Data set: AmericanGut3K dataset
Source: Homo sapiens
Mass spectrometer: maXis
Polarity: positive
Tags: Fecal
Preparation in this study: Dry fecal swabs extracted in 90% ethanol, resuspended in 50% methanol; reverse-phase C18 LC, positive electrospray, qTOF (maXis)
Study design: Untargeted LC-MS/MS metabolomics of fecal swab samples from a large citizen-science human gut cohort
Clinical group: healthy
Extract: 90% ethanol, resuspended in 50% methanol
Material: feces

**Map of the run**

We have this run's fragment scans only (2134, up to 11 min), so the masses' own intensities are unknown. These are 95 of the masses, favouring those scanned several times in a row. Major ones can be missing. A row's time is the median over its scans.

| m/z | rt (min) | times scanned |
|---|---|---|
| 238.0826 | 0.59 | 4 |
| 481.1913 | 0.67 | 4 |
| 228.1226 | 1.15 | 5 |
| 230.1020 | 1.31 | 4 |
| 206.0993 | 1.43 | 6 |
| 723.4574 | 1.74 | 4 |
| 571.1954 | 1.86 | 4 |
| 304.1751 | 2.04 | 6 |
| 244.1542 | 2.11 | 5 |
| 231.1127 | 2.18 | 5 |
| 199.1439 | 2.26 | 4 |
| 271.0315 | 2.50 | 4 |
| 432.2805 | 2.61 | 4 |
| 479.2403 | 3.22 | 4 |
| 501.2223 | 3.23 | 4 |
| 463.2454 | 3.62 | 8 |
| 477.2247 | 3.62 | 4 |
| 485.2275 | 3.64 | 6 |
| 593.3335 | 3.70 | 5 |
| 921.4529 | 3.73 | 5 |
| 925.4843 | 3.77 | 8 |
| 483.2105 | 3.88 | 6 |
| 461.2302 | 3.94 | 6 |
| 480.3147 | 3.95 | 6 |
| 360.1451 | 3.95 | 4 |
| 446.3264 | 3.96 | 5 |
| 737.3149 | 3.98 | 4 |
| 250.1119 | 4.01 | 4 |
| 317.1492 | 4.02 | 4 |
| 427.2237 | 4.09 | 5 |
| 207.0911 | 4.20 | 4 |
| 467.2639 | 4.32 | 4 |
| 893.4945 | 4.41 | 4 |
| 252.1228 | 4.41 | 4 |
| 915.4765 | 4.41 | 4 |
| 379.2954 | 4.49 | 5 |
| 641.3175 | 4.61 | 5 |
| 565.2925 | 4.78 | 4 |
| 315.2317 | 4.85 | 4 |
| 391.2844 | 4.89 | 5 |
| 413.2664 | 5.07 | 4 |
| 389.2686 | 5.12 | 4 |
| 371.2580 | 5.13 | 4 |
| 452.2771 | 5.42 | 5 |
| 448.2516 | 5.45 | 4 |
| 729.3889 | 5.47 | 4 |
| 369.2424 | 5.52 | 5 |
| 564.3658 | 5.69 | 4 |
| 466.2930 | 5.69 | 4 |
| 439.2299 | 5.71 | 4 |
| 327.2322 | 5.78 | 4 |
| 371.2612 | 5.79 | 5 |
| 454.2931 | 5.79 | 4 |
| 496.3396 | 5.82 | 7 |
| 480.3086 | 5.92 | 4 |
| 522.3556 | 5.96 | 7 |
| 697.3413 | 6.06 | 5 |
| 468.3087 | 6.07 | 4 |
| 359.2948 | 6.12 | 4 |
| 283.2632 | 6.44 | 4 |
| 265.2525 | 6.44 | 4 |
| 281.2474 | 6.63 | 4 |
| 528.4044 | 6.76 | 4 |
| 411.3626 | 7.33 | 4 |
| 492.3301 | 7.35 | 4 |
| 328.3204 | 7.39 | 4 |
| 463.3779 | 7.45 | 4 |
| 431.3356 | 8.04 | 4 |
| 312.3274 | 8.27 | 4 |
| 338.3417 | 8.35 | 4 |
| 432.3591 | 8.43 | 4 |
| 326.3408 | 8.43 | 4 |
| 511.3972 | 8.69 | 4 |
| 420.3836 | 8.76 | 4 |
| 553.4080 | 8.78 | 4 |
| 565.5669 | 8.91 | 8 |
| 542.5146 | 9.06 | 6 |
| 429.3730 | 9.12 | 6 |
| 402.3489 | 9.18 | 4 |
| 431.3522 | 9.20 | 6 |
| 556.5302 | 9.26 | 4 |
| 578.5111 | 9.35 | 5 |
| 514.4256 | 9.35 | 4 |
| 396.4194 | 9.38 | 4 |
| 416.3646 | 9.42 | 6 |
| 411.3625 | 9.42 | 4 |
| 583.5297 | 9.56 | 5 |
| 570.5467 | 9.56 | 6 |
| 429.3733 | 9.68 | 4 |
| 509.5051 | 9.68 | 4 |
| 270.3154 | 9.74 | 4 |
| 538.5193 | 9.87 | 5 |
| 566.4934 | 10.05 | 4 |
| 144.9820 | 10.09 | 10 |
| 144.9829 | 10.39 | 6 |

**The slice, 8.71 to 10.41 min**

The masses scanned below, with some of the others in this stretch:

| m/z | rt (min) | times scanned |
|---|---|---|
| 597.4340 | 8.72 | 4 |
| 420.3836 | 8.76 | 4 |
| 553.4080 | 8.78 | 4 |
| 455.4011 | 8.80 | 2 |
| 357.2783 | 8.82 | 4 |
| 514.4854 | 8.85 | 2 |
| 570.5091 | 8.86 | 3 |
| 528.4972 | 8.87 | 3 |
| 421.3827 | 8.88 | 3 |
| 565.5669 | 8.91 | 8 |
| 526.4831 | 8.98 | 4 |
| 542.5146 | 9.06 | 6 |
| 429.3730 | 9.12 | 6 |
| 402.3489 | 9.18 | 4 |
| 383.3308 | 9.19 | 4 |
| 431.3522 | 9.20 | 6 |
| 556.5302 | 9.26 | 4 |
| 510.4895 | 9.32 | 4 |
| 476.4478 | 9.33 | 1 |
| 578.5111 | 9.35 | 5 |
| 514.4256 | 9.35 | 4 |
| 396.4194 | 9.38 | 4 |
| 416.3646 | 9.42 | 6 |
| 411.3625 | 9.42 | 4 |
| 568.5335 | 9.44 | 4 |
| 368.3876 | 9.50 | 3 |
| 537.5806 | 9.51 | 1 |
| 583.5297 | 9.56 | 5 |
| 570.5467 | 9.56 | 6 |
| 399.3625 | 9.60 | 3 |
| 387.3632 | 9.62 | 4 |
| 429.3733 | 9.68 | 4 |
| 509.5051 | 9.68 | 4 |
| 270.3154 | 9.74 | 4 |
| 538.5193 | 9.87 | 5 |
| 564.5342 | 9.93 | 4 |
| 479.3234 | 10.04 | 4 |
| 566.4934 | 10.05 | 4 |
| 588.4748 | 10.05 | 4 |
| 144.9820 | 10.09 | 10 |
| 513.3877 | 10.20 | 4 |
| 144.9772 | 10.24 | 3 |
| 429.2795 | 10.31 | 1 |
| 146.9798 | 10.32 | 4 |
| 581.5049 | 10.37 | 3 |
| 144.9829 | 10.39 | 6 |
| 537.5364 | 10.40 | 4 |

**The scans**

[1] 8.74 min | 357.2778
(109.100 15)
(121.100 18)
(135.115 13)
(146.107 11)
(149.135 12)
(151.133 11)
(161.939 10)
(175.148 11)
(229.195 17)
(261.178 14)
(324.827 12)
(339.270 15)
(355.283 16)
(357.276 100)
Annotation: Ion formula probably C24H37O2+.

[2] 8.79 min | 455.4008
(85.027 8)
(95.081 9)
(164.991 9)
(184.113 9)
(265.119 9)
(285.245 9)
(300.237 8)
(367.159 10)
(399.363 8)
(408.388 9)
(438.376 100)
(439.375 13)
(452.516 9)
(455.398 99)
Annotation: Ion formula probably C30H51N2O+. This scan alone may not settle the call.

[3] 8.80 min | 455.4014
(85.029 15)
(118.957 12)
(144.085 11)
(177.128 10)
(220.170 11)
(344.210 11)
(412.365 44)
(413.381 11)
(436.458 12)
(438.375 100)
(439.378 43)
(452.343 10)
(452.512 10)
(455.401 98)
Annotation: Losses from the precursor: NH3 to 438.375.

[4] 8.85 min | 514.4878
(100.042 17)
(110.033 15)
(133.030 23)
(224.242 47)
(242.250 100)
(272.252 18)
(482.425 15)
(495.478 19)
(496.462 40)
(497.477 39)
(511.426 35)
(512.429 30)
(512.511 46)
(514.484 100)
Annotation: No confident match or formula.

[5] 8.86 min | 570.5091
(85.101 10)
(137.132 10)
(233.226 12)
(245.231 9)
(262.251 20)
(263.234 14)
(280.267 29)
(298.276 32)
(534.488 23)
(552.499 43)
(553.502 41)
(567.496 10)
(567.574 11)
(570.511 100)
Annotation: Losses from the precursor: H2O to 552.499, 2 H2O to 534.488. Fragments with one fitting formula: 137.132 C10H17+, 85.101 C6H13+.

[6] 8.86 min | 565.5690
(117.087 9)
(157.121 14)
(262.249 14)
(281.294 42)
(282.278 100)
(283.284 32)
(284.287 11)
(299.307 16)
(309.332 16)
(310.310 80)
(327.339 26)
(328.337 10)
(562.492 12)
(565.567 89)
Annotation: Tentatively N-[2-(hexadecanoylamino)ethyl]octadecanamide, CCCCCCCCCCCCCCCCCC(=O)NCCNC(=O)CCCCCCCCCCCCCCC or a related isomer (C36H72N2O2, [M+H]+). This scan alone may not settle the call. Confidence 0.69.
Peak assignments:
  281.294 C18H37N2+
  282.278 C18H36NO+
  310.310 C20H40NO+
  565.567 precursor

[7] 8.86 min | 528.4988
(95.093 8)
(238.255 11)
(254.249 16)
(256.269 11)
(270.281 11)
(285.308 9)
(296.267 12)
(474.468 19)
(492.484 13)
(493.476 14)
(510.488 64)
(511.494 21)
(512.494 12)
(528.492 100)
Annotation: Losses from the precursor: H2O to 510.488. Formula candidates: C32H66NO4+, score 0.51. The first would be C32H65NO4 as [M+H]+.

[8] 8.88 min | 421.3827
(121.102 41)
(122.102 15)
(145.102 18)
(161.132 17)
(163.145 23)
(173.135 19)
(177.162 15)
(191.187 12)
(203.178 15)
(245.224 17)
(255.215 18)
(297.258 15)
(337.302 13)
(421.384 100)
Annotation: Ion formula probably C31H49+. This scan alone may not settle the call.

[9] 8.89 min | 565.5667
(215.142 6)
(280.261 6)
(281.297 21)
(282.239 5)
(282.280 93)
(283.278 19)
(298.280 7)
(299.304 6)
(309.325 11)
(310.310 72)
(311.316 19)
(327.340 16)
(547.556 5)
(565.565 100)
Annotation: Tentatively N-[2-(hexadecanoylamino)ethyl]octadecanamide, CCCCCCCCCCCCCCCCCC(=O)NCCNC(=O)CCCCCCCCCCCCCCC or a related isomer (C36H72N2O2, [M+H]+). Confidence 0.60.
Peak assignments:
  282.280 C18H36NO+
  299.304 C18H39N2O+
  309.325 C20H41N2+
  310.310 C20H40NO+
  547.556 C36H71N2O+ (H2O lost)
  565.565 precursor

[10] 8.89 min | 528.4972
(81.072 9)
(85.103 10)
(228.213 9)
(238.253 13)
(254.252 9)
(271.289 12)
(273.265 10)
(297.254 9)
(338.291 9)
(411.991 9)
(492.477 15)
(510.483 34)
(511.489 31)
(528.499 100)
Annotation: Ion formula probably C32H66NO4+.

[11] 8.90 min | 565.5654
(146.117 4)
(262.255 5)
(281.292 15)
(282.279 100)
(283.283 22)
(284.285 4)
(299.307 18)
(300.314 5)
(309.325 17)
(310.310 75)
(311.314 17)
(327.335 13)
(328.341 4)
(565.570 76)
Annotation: Formula candidates: C36H73N2O2+, score 0.37.

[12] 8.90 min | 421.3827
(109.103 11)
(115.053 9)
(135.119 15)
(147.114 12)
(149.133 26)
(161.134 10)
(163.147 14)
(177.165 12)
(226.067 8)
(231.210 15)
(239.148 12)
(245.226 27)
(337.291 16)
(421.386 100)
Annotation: Fragments with one fitting formula: 149.133 C11H17+.

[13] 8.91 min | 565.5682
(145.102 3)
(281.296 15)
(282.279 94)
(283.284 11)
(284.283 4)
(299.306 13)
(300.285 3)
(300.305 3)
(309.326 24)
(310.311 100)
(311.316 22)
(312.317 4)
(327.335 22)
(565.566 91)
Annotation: The ion is C36H73N2O2+. Confidence 1.00.
Peak assignments:
  281.296 C18H37N2+
  282.279 C18H36NO+
  299.306 C18H39N2O+
  309.326 C20H41N2+
  327.335 C20H43N2O+
  565.566 precursor

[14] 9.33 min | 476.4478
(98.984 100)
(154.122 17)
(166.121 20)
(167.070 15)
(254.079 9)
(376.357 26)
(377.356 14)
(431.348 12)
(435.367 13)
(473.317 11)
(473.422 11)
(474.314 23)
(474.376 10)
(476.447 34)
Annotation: Fragments with one fitting formula: 154.122 C9H16NO+.

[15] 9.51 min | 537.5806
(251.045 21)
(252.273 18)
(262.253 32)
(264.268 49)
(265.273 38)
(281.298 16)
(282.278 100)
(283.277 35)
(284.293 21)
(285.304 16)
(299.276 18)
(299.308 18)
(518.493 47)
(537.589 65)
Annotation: Ion formula probably C36H74NO+. The selected precursor is its M+1 isotope peak.

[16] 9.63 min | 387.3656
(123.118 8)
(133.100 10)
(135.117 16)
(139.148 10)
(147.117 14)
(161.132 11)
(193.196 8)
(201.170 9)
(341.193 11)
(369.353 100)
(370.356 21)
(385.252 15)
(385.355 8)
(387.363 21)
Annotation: C24H51OS+; most likely C24H50OS as [M+H]+. No structure assigned. Confidence 0.72.
Chance of each structure for C24H50OS [M+H]+:
  1-dodecylsulfinyldodecane, CCCCCCCCCCCCS(=O)CCCCCCCCCCCC, p=0.38
  1-sulfanyltetracosan-2-ol, CCCCCCCCCCCCCCCCCCCCCCC(O)CS, p=0.04
  24-sulfanyltetracosan-1-ol, OCCCCCCCCCCCCCCCCCCCCCCCCS, p=0.04
  not listed, p=0.54
Peak assignments:
  139.148 C10H19+
  369.353 C24H49S+ (H2O lost)
  387.363 precursor

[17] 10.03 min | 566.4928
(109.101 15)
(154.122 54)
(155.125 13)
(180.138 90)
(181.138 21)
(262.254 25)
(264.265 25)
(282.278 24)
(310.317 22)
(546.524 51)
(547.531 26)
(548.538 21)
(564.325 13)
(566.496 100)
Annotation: Fragments with one fitting formula: 154.122 C9H16NO+, 109.101 C8H13+.

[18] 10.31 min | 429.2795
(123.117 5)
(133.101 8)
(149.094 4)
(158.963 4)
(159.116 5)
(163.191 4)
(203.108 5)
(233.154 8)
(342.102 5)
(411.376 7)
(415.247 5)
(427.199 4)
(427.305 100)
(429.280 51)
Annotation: Fragments with one fitting formula: 133.101 C10H13+, 123.117 C9H15+.

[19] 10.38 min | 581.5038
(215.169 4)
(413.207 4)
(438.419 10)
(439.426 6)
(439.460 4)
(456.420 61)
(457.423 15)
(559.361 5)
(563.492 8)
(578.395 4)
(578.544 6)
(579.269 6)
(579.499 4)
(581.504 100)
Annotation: Losses from the precursor: H2O to 563.492. Formula candidates: C38H65N2O2+, score 0.76. The first would be C38H64N2O2 as [M+H]+. If C38H65N2O2+: peaks explained: 563.492 C38H63N2O+, 456.420 C31H54NO+, 439.460 C28H59N2O+, 439.426 C27H55N2O2+.

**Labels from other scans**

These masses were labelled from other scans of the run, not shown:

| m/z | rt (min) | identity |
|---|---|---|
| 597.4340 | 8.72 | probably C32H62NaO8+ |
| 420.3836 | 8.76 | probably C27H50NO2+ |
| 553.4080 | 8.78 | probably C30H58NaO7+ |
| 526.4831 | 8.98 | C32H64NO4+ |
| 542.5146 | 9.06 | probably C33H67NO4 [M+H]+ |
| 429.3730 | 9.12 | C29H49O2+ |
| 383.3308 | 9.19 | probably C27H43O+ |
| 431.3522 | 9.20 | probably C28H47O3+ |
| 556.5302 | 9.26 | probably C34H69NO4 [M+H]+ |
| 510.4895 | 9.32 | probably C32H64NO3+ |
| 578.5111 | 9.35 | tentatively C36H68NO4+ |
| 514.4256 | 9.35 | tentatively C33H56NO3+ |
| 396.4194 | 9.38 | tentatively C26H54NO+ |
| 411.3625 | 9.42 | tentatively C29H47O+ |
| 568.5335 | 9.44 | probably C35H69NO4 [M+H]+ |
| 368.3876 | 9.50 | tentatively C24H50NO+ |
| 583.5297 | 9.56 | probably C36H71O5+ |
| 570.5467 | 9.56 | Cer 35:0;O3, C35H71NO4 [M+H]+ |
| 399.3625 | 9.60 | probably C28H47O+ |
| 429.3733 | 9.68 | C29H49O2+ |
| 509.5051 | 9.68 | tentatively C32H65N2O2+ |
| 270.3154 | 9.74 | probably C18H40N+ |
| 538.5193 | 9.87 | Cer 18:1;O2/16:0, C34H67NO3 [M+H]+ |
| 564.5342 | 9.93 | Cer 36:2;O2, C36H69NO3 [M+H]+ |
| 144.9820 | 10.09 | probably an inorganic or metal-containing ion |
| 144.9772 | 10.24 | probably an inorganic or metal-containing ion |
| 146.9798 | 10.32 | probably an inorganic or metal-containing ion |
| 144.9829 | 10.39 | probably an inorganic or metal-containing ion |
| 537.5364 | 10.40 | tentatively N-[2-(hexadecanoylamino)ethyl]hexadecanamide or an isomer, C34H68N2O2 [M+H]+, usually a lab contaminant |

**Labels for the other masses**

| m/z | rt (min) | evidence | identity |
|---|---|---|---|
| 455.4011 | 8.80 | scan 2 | tentatively C30H51N2O+ |
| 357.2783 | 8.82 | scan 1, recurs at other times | tentatively C24H37O2+ (perhaps background, or a peak's tail) |
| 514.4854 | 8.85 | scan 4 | unknown |
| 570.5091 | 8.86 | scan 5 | unknown |
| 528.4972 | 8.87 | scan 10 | tentatively C32H66NO4+ |
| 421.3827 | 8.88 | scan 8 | tentatively C31H49+ |
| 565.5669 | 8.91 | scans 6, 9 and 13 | tentatively N-[2-(hexadecanoylamino)ethyl]octadecanamide or an isomer, C36H72N2O2 [M+H]+, usually a lab contaminant |
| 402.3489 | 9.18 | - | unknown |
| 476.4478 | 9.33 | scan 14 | unknown |
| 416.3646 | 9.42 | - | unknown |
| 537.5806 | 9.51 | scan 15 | perhaps an isotope peak of C36H74NO+ |
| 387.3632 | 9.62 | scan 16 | probably C24H50OS [M+H]+ |
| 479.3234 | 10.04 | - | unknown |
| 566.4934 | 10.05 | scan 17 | unknown |
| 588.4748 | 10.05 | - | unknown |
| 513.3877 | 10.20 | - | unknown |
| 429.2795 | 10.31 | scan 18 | unknown |
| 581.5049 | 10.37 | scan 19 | unknown |